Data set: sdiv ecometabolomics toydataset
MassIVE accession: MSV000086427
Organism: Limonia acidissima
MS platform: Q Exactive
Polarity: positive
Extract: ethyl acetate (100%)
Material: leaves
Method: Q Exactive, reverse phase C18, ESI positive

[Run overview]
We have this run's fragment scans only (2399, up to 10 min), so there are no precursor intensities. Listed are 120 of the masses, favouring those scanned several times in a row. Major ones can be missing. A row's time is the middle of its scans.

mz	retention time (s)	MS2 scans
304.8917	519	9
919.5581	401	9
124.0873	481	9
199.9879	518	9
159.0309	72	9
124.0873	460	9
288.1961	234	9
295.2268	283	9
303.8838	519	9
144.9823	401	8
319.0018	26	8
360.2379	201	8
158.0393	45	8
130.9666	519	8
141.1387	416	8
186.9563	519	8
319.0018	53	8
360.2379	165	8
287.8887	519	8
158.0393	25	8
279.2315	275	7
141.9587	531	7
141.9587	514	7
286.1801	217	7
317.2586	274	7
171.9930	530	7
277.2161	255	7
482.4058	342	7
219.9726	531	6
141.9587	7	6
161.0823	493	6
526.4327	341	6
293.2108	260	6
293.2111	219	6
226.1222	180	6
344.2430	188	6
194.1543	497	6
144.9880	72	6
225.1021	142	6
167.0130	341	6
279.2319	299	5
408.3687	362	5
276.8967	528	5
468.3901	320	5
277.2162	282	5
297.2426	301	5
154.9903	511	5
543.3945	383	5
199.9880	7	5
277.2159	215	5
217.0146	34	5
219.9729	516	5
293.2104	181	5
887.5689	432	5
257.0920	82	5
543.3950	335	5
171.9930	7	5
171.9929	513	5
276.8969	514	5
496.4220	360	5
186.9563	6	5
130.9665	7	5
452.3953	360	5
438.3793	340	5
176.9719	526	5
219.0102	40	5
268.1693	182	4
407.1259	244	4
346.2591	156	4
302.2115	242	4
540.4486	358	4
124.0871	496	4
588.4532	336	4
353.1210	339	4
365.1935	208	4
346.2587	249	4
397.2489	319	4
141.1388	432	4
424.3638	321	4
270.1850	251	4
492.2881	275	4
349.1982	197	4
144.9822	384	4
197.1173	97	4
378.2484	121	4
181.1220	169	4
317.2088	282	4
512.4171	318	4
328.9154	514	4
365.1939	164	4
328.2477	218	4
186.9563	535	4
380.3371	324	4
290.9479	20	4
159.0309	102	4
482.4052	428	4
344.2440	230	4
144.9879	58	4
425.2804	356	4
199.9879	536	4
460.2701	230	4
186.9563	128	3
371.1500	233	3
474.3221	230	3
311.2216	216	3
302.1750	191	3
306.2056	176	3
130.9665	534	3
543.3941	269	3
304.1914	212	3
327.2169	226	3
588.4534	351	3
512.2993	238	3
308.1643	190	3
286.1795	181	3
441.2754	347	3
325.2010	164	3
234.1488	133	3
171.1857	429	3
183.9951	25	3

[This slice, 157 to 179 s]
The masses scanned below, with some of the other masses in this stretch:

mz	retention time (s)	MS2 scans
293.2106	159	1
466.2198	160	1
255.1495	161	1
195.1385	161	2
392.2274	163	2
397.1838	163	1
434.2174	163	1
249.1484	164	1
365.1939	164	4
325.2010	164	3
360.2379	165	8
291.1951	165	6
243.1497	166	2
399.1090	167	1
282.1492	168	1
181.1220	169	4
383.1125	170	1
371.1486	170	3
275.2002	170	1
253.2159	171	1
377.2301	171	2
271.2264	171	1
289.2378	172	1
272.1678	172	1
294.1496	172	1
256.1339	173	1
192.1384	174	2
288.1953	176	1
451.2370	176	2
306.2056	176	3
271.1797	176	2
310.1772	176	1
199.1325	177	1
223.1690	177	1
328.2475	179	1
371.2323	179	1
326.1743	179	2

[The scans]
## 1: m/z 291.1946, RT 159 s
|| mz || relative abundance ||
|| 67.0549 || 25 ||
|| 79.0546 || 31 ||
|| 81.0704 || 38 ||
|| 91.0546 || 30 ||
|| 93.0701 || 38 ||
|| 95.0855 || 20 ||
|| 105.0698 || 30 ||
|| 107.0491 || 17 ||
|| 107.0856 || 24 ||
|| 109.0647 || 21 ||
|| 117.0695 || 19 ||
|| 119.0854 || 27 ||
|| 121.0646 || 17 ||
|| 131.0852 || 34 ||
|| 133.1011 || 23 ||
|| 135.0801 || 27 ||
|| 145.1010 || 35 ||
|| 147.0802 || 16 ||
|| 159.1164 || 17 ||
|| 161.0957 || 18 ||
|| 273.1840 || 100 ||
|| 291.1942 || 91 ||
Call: Level 3: related to the [M+H-H2O]+ ion of Prostaglandin A1, CCCCCC(O)C=CC1C=CC(=O)C1CCCCCCC(=O)O, with -C2H4 (-28.0313 Da). (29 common, 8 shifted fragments) Ion formula C18H27O3+. The link is tentative.
Fragment ions:
- 67.0549: C5H7+
- 79.0546: C6H7+
- 81.0704: C6H9+
- 91.0546: C7H7+
- 93.0701: C7H9+
- 95.0855: C7H11+
- 105.0698: C8H9+
- 107.0491: C7H7O+
- 107.0856: C8H11+
- 109.0647: C7H9O+
- 117.0695: C9H9+
- 119.0854: C9H11+
- 121.0646: C8H9O+
- 131.0852: C10H11+
- 133.1011: C10H13+
- 135.0801: C9H11O+
- 145.1010: C11H13+
- 147.0802: C10H11O+
- 159.1164: C12H15+
- 161.0957: C11H13O+
- 273.1840: C18H25O2+
- 291.1942: precursor

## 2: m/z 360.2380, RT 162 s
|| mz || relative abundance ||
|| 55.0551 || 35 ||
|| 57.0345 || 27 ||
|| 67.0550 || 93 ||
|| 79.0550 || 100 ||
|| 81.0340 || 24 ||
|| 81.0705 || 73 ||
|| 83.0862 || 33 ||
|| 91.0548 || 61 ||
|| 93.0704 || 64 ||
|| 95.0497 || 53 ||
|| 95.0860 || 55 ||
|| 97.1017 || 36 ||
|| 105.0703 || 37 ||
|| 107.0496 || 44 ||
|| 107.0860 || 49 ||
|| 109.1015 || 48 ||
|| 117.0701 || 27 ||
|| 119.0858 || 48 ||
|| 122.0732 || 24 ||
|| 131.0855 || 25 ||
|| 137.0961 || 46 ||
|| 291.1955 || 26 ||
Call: C18H34NO6+; most likely C18H30O6 as [M+NH4]+. No structure assigned.
Fragment ions:
- 55.0551: C4H7+
- 57.0345: C3H5O+
- 67.0550: C5H7+
- 79.0550: C6H7+
- 81.0340: C5H5O+
- 81.0705: C6H9+
- 83.0862: C6H11+
- 91.0548: C7H7+
- 93.0704: C7H9+
- 95.0497: C6H7O+
- 95.0860: C7H11+
- 97.1017: C7H13+
- 105.0703: C8H9+
- 107.0496: C7H7O+
- 107.0860: C8H11+
- 109.1015: C8H13+
- 117.0701: C9H9+
- 119.0858: C9H11+
- 122.0732: C8H10O+•
- 131.0855: C10H11+
- 137.0961: C9H13O+

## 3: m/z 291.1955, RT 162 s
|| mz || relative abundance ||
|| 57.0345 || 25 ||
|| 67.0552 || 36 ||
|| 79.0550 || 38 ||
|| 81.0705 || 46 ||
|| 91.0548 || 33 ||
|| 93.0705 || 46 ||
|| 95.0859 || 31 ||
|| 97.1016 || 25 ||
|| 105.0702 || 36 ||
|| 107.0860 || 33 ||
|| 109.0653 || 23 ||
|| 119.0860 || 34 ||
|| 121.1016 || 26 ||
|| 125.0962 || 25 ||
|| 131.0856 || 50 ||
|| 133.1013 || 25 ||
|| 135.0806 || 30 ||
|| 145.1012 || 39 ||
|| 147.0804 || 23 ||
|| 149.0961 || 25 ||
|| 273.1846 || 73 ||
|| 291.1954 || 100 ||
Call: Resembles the [M+H]+ spectrum of FA 18:4;O (m/z 293.2111); the precursor differs by -H2. (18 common, 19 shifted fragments) Ion C18H27O3+, neutral C18H26O3. Likely change: two fewer hydrogens (one more ring or double bond). The formula is firmer than the structure.
Fragment ions:
- 67.0552: C5H7+
- 79.0550: C6H7+
- 81.0705: C6H9+
- 91.0548: C7H7+
- 93.0705: C7H9+
- 95.0859: C7H11+
- 97.1016: C7H13+
- 105.0702: C8H9+
- 107.0860: C8H11+
- 109.0653: C7H9O+
- 119.0860: C9H11+
- 121.1016: C9H13+
- 125.0962: C8H13O+
- 131.0856: C10H11+
- 133.1013: C10H13+
- 135.0806: C9H11O+
- 145.1012: C11H13+
- 147.0804: C10H11O+
- 149.0961: C10H13O+
- 273.1846: C18H25O2+
- 291.1954: precursor

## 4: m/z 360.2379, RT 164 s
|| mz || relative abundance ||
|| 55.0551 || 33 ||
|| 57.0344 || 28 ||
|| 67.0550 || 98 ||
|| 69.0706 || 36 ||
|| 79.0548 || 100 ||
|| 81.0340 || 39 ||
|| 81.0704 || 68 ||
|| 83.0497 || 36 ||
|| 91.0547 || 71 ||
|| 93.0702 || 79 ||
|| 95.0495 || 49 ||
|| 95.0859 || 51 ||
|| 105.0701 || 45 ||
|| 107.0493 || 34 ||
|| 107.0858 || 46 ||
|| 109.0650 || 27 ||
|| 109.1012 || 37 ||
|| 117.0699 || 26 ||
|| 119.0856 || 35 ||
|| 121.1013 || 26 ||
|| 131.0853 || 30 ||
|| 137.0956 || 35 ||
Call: C18H34NO6+; most likely C18H30O6 as [M+NH4]+. No structure assigned.
Fragment ions:
- 55.0551: C4H7+
- 57.0344: C3H5O+
- 67.0550: C5H7+
- 69.0706: C5H9+
- 79.0548: C6H7+
- 81.0340: C5H5O+
- 81.0704: C6H9+
- 83.0497: C5H7O+
- 91.0547: C7H7+
- 93.0702: C7H9+
- 95.0495: C6H7O+
- 95.0859: C7H11+
- 105.0701: C8H9+
- 107.0493: C7H7O+
- 107.0858: C8H11+
- 109.0650: C7H9O+
- 109.1012: C8H13+
- 117.0699: C9H9+
- 119.0856: C9H11+
- 121.1013: C9H13+
- 131.0853: C10H11+
- 137.0956: C9H13O+

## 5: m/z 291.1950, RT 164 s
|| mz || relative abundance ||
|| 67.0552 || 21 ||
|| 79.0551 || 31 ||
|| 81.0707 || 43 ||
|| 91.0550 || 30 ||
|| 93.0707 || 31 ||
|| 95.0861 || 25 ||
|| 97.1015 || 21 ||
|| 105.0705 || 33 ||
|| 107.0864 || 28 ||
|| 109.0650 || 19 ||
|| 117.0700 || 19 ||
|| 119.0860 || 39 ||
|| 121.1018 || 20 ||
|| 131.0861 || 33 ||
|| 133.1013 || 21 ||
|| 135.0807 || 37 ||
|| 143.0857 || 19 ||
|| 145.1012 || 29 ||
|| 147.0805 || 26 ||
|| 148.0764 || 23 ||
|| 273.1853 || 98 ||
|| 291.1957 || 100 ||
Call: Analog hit: FA 18:2;O3 | [M+H-2H2O]+ | delta -2.0157 | -H2. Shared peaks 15, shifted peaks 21. Ion formula C18H27O3+. Treat the relationship as a lead only.
Fragment ions:
- 67.0552: C5H7+
- 79.0551: C6H7+
- 81.0707: C6H9+
- 91.0550: C7H7+
- 93.0707: C7H9+
- 95.0861: C7H11+
- 97.1015: C7H13+
- 105.0705: C8H9+
- 107.0864: C8H11+
- 109.0650: C7H9O+
- 117.0700: C9H9+
- 119.0860: C9H11+
- 121.1018: C9H13+
- 131.0861: C10H11+
- 133.1013: C10H13+
- 135.0807: C9H11O+
- 143.0857: C11H11+
- 145.1012: C11H13+
- 147.0805: C10H11O+
- 273.1853: C18H25O2+
- 291.1957: precursor

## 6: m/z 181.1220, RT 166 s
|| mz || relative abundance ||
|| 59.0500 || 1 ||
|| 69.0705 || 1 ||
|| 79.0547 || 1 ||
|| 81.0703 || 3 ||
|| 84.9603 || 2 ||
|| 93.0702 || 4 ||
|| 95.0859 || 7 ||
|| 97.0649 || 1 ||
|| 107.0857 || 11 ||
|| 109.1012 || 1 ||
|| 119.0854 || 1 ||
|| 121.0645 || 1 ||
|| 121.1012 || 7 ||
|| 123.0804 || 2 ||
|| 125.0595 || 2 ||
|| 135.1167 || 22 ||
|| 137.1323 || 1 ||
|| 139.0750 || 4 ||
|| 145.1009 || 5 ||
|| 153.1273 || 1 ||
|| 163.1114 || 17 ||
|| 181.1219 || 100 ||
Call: Level 2: Dihydroactinidiolide | C11H16O2 | [M+H]+ | C1=C2C(C)(C)CCCC2(C)OC1=O. (Organoheterocyclic compounds / Benzofurans).
Fragment ions:
- 59.0500: C3H7O+
- 69.0705: C5H9+
- 79.0547: C6H7+
- 81.0703: C6H9+
- 93.0702: C7H9+
- 95.0859: C7H11+
- 97.0649: C6H9O+
- 107.0857: C8H11+
- 109.1012: C8H13+
- 119.0854: C9H11+
- 121.0645: C8H9O+
- 121.1012: C9H13+
- 123.0804: C8H11O+
- 125.0595: C7H9O2+
- 135.1167: C10H15+
- 137.1323: C10H17+
- 139.0750: C8H11O2+
- 145.1009: C11H13+
- 153.1273: C10H17O+
- 163.1114: C11H15O+
- 181.1219: precursor

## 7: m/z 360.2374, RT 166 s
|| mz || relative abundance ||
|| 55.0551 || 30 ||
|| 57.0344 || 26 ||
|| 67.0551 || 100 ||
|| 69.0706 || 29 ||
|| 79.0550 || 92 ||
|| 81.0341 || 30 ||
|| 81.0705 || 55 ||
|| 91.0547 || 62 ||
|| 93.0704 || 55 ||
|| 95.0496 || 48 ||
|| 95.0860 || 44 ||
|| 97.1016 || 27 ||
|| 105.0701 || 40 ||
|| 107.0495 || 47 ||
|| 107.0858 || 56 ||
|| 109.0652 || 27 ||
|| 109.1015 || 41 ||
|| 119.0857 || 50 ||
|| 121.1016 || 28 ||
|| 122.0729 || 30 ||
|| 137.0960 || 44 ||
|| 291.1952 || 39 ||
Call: C18H34NO6+; most likely C18H30O6 as [M+NH4]+. No structure assigned.
Fragment ions:
- 55.0551: C4H7+
- 57.0344: C3H5O+
- 67.0551: C5H7+
- 69.0706: C5H9+
- 79.0550: C6H7+
- 81.0341: C5H5O+
- 81.0705: C6H9+
- 91.0547: C7H7+
- 93.0704: C7H9+
- 95.0496: C6H7O+
- 95.0860: C7H11+
- 97.1016: C7H13+
- 105.0701: C8H9+
- 107.0495: C7H7O+
- 107.0858: C8H11+
- 109.0652: C7H9O+
- 109.1015: C8H13+
- 119.0857: C9H11+
- 121.1016: C9H13+
- 122.0729: C8H10O+•
- 137.0960: C9H13O+

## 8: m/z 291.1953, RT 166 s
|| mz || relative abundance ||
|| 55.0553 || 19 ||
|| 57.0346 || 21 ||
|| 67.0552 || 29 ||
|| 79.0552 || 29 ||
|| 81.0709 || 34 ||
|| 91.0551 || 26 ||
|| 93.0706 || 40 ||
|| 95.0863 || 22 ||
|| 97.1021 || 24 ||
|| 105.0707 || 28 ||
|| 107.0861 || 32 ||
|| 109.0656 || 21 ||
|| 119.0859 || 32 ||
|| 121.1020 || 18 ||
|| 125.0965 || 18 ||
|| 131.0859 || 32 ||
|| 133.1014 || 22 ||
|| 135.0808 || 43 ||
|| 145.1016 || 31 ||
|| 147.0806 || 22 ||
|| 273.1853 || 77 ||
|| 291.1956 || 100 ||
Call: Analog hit: FA 18:2;O3 | [M+H-2H2O]+ | delta -2.0157 | -H2. (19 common, 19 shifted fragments) Ion formula C18H27O3+. The link is tentative.
Fragment ions:
- 55.0553: C4H7+
- 67.0552: C5H7+
- 79.0552: C6H7+
- 81.0709: C6H9+
- 91.0551: C7H7+
- 93.0706: C7H9+
- 95.0863: C7H11+
- 97.1021: C7H13+
- 105.0707: C8H9+
- 107.0861: C8H11+
- 109.0656: C7H9O+
- 119.0859: C9H11+
- 121.1020: C9H13+
- 125.0965: C8H13O+
- 131.0859: C10H11+
- 133.1014: C10H13+
- 135.0808: C9H11O+
- 145.1016: C11H13+
- 147.0806: C10H11O+
- 273.1853: C18H25O2+
- 291.1956: precursor

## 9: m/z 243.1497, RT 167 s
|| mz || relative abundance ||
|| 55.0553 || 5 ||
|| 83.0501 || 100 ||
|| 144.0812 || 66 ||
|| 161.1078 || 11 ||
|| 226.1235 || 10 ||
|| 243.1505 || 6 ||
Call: C15H19N2O+; most likely C15H18N2O as [M+H]+. No structure assigned. Likely class: Indoles and derivatives.
Possible structures for C15H18N2O [M+H]+ (probability):
- N-[2-(1H-indol-3-yl)ethyl]-3-methylbut-2-enamide, CC(C)=CC(=O)NCCc1c[nH]c2ccccc12 0.44
- CC1CC1C(=O)NCCc1ccc2[nH]ccc2c1 0.04
- none of these 0.52
Fragment ions:
- 55.0553: C4H7+
- 83.0501: C5H7O+
- 144.0812: C10H10N+
- 161.1078: C10H13N2+
- 226.1235: C15H16NO+
- 243.1505: precursor

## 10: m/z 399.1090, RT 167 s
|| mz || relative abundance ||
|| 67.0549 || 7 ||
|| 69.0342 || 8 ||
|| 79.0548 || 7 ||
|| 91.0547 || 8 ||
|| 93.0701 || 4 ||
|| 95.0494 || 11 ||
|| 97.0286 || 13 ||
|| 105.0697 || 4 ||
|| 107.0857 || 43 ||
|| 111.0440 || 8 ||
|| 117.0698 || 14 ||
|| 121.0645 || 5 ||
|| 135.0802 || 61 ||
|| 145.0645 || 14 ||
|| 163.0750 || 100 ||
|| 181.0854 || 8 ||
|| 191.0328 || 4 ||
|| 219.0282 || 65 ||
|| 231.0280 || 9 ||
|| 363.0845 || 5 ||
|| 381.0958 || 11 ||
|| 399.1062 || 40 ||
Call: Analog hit: 9-[[3-methyl-3-[(4-methyl-5-oxo-2H-furan-2-yl)methyl]oxiran-2-yl]methoxy]furo[3,2-g]chromen-7-one | CC1=CC(CC2(C)OC2COc2c3occc3cc3ccc(=O)oc23)OC1=O | [M+H]+ | delta +15.9949 | +O. (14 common, 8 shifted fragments) Formula C21H18O8, [M+H]+. Reads as an extra oxygen (hydroxylated or oxidized form). The formula is firmer than the structure.
Fragment ions:
- 67.0549: C5H7+
- 69.0342: C4H5O+
- 79.0548: C6H7+
- 91.0547: C7H7+
- 93.0701: C7H9+
- 95.0494: C6H7O+
- 97.0286: C5H5O2+
- 105.0697: C8H9+
- 107.0857: C8H11+
- 111.0440: C6H7O2+
- 117.0698: C9H9+
- 121.0645: C8H9O+
- 135.0802: C9H11O+
- 145.0645: C10H9O+
- 163.0750: C10H11O2+
- 181.0854: C10H13O3+
- 219.0282: C11H7O5+
- 231.0280: C12H7O5+
- 381.0958: C21H17O7+
- 399.1062: precursor

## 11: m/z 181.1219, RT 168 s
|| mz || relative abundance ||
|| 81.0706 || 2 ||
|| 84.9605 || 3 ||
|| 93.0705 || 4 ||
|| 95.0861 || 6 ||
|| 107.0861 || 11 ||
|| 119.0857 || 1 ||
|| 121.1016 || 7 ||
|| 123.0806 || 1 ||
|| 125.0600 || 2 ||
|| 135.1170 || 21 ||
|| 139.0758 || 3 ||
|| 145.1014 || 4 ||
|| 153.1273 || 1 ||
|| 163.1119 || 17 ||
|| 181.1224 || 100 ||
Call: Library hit: Dihydroactinidiolide; C11H16O2; [M+H]+; CC1(C)CCCC2(C)OC(=O)C=C12. Belongs to Organoheterocyclic compounds > Benzofurans.
Fragment ions:
- 81.0706: C6H9+
- 93.0705: C7H9+
- 95.0861: C7H11+
- 107.0861: C8H11+
- 119.0857: C9H11+
- 121.1016: C9H13+
- 123.0806: C8H11O+
- 125.0600: C7H9O2+
- 135.1170: C10H15+
- 139.0758: C8H11O2+
- 145.1014: C11H13+
- 153.1273: C10H17O+
- 163.1119: C11H15O+
- 181.1224: precursor

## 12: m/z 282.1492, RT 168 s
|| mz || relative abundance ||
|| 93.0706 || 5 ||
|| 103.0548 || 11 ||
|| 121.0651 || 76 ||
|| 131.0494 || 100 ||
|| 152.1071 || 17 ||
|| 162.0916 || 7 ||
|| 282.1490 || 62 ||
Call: C18H20NO2+; most likely C18H19NO2 as [M+H]+. No structure assigned. Likely class: Cinnamic acids and derivatives.
Possible structures for C18H19NO2 [M+H]+ (probability):
- CN(CCc1ccc(O)cc1)C(=O)C=Cc1ccccc1 (in silico) 0.20
- none of these 0.80
Fragment ions:
- 93.0706: C7H9+
- 103.0548: C8H7+
- 121.0651: C8H9O+
- 131.0494: C9H7O+
- 152.1071: C9H14NO+
- 162.0916: C10H12NO+
- 282.1490: precursor

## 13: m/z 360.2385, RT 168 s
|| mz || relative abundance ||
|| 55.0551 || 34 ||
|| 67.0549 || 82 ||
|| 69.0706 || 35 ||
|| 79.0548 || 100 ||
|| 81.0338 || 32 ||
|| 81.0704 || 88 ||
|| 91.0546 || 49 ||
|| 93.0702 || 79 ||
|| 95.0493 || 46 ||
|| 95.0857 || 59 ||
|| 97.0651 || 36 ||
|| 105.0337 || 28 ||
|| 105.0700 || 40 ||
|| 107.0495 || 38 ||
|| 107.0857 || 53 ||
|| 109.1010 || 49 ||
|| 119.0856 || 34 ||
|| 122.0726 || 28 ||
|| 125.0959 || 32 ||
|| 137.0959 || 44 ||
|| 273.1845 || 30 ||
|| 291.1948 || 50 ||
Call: C18H34NO6+; most likely C18H30O6 as [M+NH4]+. No structure assigned.
Fragment ions:
- 55.0551: C4H7+
- 67.0549: C5H7+
- 69.0706: C5H9+
- 79.0548: C6H7+
- 81.0338: C5H5O+
- 81.0704: C6H9+
- 91.0546: C7H7+
- 93.0702: C7H9+
- 95.0493: C6H7O+
- 95.0857: C7H11+
- 97.0651: C6H9O+
- 105.0337: C7H5O+
- 105.0700: C8H9+
- 107.0495: C7H7O+
- 107.0857: C8H11+
- 109.1010: C8H13+
- 119.0856: C9H11+
- 122.0726: C8H10O+•
- 125.0959: C8H13O+
- 137.0959: C9H13O+

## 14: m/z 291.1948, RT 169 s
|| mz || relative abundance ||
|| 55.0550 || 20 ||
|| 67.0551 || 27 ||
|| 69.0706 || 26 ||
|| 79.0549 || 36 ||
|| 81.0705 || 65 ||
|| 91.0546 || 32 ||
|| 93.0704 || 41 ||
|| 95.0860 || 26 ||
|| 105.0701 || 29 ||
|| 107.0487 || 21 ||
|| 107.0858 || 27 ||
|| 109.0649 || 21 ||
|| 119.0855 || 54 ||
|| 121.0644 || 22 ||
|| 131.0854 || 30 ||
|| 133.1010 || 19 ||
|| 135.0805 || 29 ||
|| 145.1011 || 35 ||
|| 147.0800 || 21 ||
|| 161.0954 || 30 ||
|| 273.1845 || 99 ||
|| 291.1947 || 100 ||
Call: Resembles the [M+H-2H2O]+ spectrum of FA 18:2;O3 (m/z 293.2111); the precursor differs by -H2. 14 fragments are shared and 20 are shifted. That gives C18H27O3+. The link is tentative.
Fragment ions:
- 55.0550: C4H7+
- 67.0551: C5H7+
- 69.0706: C5H9+
- 79.0549: C6H7+
- 81.0705: C6H9+
- 91.0546: C7H7+
- 93.0704: C7H9+
- 95.0860: C7H11+
- 105.0701: C8H9+
- 107.0487: C7H7O+
- 107.0858: C8H11+
- 109.0649: C7H9O+
- 119.0855: C9H11+
- 121.0644: C8H9O+
- 131.0854: C10H11+
- 133.1010: C10H13+
- 135.0805: C9H11O+
- 145.1011: C11H13+
- 147.0800: C10H11O+
- 273.1845: C18H25O2+
- 291.1947: precursor

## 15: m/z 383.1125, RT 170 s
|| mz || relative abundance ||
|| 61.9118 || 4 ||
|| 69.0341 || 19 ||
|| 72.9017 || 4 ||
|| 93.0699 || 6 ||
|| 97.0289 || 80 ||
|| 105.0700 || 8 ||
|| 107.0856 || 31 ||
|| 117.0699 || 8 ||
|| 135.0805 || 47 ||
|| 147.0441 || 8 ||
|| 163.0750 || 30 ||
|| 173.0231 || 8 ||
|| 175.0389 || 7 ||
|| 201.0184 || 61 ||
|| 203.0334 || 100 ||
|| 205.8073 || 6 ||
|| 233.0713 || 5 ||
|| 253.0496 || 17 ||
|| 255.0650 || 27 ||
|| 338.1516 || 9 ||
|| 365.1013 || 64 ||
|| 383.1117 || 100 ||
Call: The ion is C21H19O7+. Likely class: Coumarins and derivatives.
Fragment ions:
- 69.0341: C4H5O+
- 93.0699: C7H9+
- 97.0289: C5H5O2+
- 105.0700: C8H9+
- 107.0856: C8H11+
- 117.0699: C9H9+
- 135.0805: C9H11O+
- 147.0441: C9H7O2+
- 163.0750: C10H11O2+
- 175.0389: C10H7O3+
- 203.0334: C11H7O4+
- 253.0496: C15H9O4+
- 255.0650: C15H11O4+
- 365.1013: C21H17O6+
- 383.1117: precursor

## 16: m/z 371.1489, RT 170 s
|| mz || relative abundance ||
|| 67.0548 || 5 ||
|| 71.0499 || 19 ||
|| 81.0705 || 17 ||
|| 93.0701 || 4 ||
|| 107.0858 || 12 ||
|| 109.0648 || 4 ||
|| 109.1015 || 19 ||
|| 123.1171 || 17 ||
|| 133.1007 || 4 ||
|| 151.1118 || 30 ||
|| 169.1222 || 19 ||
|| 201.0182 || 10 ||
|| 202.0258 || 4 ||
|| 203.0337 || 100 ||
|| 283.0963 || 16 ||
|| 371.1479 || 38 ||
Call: The ion is C21H23O6+. Likely class: Coumarins and derivatives.
Fragment ions:
- 67.0548: C5H7+
- 71.0499: C4H7O+
- 81.0705: C6H9+
- 107.0858: C8H11+
- 109.1015: C8H13+
- 123.1171: C9H15+
- 151.1118: C10H15O+
- 169.1222: C10H17O2+
- 203.0337: C11H7O4+
- 283.0963: C17H15O4+
- 371.1479: precursor

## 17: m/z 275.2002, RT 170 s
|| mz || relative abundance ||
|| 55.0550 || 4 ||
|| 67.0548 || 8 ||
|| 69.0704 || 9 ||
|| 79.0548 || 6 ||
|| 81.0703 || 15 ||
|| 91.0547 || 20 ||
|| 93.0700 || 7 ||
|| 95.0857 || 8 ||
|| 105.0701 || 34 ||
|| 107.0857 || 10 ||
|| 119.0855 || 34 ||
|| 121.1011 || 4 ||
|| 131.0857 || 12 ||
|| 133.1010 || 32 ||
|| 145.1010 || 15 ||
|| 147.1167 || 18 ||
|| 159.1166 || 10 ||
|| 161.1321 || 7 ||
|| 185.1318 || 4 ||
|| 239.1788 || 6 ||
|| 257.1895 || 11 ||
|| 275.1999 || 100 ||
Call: The ion is C18H27O2+. Likely class: Fatty Acyls.
Fragment ions:
- 55.0550: C4H7+
- 67.0548: C5H7+
- 69.0704: C5H9+
- 79.0548: C6H7+
- 81.0703: C6H9+
- 91.0547: C7H7+
- 93.0700: C7H9+
- 95.0857: C7H11+
- 105.0701: C8H9+
- 107.0857: C8H11+
- 119.0855: C9H11+
- 121.1011: C9H13+
- 131.0857: C10H11+
- 133.1010: C10H13+
- 145.1010: C11H13+
- 147.1167: C11H15+
- 159.1166: C12H15+
- 161.1321: C12H17+
- 185.1318: C14H17+
- 239.1788: C18H23+
- 257.1895: C18H25O+
- 275.1999: precursor

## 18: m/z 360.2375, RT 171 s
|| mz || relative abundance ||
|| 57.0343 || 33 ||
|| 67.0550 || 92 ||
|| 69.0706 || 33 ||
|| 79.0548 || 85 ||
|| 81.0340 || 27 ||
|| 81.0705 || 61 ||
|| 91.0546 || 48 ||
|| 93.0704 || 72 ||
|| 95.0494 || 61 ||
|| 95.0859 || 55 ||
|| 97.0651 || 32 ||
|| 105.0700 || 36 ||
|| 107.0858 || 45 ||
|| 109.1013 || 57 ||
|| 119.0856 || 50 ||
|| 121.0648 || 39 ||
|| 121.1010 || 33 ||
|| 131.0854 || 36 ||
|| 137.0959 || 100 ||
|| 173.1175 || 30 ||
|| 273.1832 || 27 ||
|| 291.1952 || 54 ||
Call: C18H34NO6+; most likely C18H30O6 as [M+NH4]+. No structure assigned.
Fragment ions:
- 57.0343: C3H5O+
- 67.0550: C5H7+
- 69.0706: C5H9+
- 79.0548: C6H7+
- 81.0340: C5H5O+
- 81.0705: C6H9+
- 91.0546: C7H7+
- 93.0704: C7H9+
- 95.0494: C6H7O+
- 95.0859: C7H11+
- 97.0651: C6H9O+
- 105.0700: C8H9+
- 107.0858: C8H11+
- 109.1013: C8H13+
- 119.0856: C9H11+
- 121.0648: C8H9O+
- 121.1010: C9H13+
- 131.0854: C10H11+
- 137.0959: C9H13O+
- 173.1175: C9H17O3+

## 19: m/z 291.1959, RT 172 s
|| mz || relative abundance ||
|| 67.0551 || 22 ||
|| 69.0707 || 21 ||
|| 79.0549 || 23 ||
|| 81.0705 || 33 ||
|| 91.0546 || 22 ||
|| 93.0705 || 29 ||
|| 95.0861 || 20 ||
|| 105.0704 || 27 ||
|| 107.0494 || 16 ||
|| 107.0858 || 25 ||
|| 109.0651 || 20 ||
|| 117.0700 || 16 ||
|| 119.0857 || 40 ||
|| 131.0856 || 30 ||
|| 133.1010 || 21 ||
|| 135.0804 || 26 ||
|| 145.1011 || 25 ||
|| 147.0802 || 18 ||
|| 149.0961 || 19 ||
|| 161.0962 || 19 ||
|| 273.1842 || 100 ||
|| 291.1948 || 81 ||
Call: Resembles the [M+H-2H2O]+ spectrum of FA 18:2;O3 (m/z 293.2111); the precursor differs by -H2. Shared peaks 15, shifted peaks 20. Ion formula C18H27O3+. Treat the relationship as a lead only.
Fragment ions:
- 67.0551: C5H7+
- 69.0707: C5H9+
- 79.0549: C6H7+
- 81.0705: C6H9+
- 91.0546: C7H7+
- 93.0705: C7H9+
- 95.0861: C7H11+
- 105.0704: C8H9+
- 107.0494: C7H7O+
- 107.0858: C8H11+
- 109.0651: C7H9O+
- 117.0700: C9H9+
- 119.0857: C9H11+
- 131.0856: C10H11+
- 133.1010: C10H13+
- 135.0804: C9H11O+
- 145.1011: C11H13+
- 147.0802: C10H11O+
- 149.0961: C10H13O+
- 161.0962: C11H13O+
- 273.1842: C18H25O2+
- 291.1948: precursor

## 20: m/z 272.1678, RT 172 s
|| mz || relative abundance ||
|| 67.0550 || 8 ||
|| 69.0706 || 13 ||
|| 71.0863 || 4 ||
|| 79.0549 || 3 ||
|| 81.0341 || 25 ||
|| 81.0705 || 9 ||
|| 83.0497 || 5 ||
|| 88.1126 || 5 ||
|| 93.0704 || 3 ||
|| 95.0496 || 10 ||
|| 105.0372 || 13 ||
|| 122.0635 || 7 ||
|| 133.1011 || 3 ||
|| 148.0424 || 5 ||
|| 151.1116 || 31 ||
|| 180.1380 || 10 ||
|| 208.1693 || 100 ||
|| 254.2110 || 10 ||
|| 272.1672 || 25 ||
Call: C14H26NO2S+; most likely C14H25NO2S as [M+H]+. No structure assigned. Likely class: Fatty Acyls.
Possible structures for C14H25NO2S [M+H]+ (probability):
- CCCCCC=CC=CC(=O)NCCCS(C)=O (in silico) 0.20
- none of these 0.80
Fragment ions:
- 67.0550: C5H7+
- 69.0706: C5H9+
- 71.0863: C5H11+
- 81.0341: C5H5O+
- 81.0705: C6H9+
- 83.0497: C5H7O+
- 88.1126: C5H14N+
- 95.0496: C6H7O+
- 105.0372: C4H9OS+
- 122.0635: C4H12NOS+
- 148.0424: C5H10NO2S+
- 151.1116: C10H15O+
- 180.1380: C11H18NO+
- 208.1693: C13H22NO+
- 272.1672: precursor

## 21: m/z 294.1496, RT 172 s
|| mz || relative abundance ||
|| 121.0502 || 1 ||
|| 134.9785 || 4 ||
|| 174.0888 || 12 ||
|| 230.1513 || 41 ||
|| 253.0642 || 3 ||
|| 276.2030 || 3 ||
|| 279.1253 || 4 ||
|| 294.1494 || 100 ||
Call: Elutes with scan 20, and the two masses fit one molecule, C14H25NO2S, as [M+H]+ there and [M+Na]+ here. The ion is then C14H25NNaO2S+.
Fragment ions:
- 174.0888: C9H13NNaO+
- 230.1513: C13H21NNaO+
- 294.1494: precursor

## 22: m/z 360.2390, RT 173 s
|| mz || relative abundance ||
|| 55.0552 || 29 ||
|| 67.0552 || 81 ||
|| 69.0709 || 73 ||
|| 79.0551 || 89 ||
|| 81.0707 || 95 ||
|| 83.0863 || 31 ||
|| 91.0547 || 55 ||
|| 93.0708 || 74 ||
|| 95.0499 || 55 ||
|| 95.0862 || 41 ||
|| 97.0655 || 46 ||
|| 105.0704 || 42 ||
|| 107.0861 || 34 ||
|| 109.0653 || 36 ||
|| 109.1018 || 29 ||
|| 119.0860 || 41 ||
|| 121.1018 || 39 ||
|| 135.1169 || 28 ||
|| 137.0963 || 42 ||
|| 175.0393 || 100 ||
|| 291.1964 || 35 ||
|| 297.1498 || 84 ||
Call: C18H34NO6+; most likely C18H30O6 as [M+NH4]+. No structure assigned.
Fragment ions:
- 55.0552: C4H7+
- 67.0552: C5H7+
- 69.0709: C5H9+
- 79.0551: C6H7+
- 81.0707: C6H9+
- 83.0863: C6H11+
- 91.0547: C7H7+
- 93.0708: C7H9+
- 95.0499: C6H7O+
- 95.0862: C7H11+
- 97.0655: C6H9O+
- 105.0704: C8H9+
- 107.0861: C8H11+
- 109.0653: C7H9O+
- 109.1018: C8H13+
- 119.0860: C9H11+
- 121.1018: C9H13+
- 135.1169: C10H15+
- 137.0963: C9H13O+
- 175.0393: C10H7O3+

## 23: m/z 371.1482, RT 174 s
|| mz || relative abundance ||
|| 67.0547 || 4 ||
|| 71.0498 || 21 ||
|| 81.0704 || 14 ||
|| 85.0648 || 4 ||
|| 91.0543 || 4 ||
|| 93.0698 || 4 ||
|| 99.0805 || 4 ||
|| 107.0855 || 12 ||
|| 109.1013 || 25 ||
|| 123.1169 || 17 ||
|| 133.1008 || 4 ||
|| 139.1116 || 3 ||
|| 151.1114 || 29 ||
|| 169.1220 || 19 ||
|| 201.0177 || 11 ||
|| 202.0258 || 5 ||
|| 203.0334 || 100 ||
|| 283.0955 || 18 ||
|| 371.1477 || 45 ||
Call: The ion is C21H23O6+. Likely class: Coumarins and derivatives.
Fragment ions:
- 67.0547: C5H7+
- 71.0498: C4H7O+
- 81.0704: C6H9+
- 91.0543: C7H7+
- 99.0805: C6H11O+
- 107.0855: C8H11+
- 109.1013: C8H13+
- 123.1169: C9H15+
- 151.1114: C10H15O+
- 169.1220: C10H17O2+
- 203.0334: C11H7O4+
- 283.0955: C17H15O4+
- 371.1477: precursor

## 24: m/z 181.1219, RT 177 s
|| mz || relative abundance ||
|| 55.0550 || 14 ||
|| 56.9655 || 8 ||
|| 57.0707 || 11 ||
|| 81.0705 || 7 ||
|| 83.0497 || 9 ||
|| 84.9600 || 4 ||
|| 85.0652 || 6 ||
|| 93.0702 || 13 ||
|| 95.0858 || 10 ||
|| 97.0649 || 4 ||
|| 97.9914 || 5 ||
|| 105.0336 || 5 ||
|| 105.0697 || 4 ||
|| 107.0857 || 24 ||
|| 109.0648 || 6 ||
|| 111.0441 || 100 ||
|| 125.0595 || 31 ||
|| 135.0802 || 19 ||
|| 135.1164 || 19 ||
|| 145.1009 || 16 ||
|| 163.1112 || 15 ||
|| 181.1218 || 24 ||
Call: The ion is C11H17O2+.
Fragment ions:
- 55.0550: C4H7+
- 57.0707: C4H9+
- 81.0705: C6H9+
- 83.0497: C5H7O+
- 85.0652: C5H9O+
- 93.0702: C7H9+
- 95.0858: C7H11+
- 97.0649: C6H9O+
- 105.0697: C8H9+
- 107.0857: C8H11+
- 109.0648: C7H9O+
- 111.0441: C6H7O2+
- 125.0595: C7H9O2+
- 135.0802: C9H11O+
- 135.1164: C10H15+
- 145.1009: C11H13+
- 163.1112: C11H15O+
- 181.1218: precursor

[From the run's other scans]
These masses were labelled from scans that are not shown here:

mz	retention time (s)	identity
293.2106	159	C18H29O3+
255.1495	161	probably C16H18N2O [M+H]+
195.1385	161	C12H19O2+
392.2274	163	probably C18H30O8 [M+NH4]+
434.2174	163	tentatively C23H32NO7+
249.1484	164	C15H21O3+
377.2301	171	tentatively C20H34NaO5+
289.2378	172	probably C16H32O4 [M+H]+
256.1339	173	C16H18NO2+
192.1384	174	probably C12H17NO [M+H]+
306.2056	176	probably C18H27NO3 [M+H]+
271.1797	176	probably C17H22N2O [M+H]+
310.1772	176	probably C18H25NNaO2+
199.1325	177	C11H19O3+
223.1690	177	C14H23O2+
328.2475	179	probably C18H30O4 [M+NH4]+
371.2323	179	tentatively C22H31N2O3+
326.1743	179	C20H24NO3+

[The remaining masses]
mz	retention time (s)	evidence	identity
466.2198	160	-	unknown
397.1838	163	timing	probably [M+Na]+ of the molecule that gives 392.2274 (C18H30O8)
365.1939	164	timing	probably [M+Na]+ of the molecule that gives 360.2379 (C18H30O6)
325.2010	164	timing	probably [M+H-H2O]+ of the molecule that gives 360.2379 (C18H30O6)
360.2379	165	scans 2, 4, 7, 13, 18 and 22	probably C18H30O6 [M+NH4]+
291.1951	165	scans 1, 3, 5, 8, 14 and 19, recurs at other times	probably C18H26O3 [M+H]+ (perhaps background, or a peak's tail)
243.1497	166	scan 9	probably C15H18N2O [M+H]+
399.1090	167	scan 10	probably C21H18O8 [M+H]+
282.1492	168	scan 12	probably C18H19NO2 [M+H]+
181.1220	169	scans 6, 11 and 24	putatively Dihydroactinidiolide, C11H16O2 [M+H]+
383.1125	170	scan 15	C21H19O7+
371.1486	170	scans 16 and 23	C21H23O6+
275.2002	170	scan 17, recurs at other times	C18H27O2+ (perhaps background, or a peak's tail)
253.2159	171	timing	probably [M+H-2H2O]+ of the molecule that gives 289.2378 (C16H32O4)
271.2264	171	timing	probably [M+H-H2O]+ of the molecule that gives 289.2378 (C16H32O4)
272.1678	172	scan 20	probably C14H25NO2S [M+H]+
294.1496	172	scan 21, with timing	probably [M+Na]+ of the molecule that gives 272.1678 (C14H25NO2S)
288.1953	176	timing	probably [M+H-H2O]+ of the molecule that gives 306.2056 (C18H27NO3)
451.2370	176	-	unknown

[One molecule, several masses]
- At 163 s, 2 masses probably come from one molecule, C18H30O8: 392.2274 [M+NH4]+ and 397.1838 [M+Na]+.
- At 165 s, 3 masses probably come from one molecule, C18H30O6: 360.2379 [M+NH4]+, 365.1939 [M+Na]+ and 325.2010 [M+H-H2O]+.
- At 172 s, 3 masses probably come from one molecule, C16H32O4: 289.2378 [M+H]+, 271.2264 [M+H-H2O]+ and 253.2159 [M+H-2H2O]+.
- At 172 s, 2 masses probably come from one molecule, C14H25NO2S: 272.1678 [M+H]+ and 294.1496 [M+Na]+.
- At 176 s, 2 masses probably come from one molecule, C18H27NO3: 306.2056 [M+H]+ and 288.1953 [M+H-H2O]+.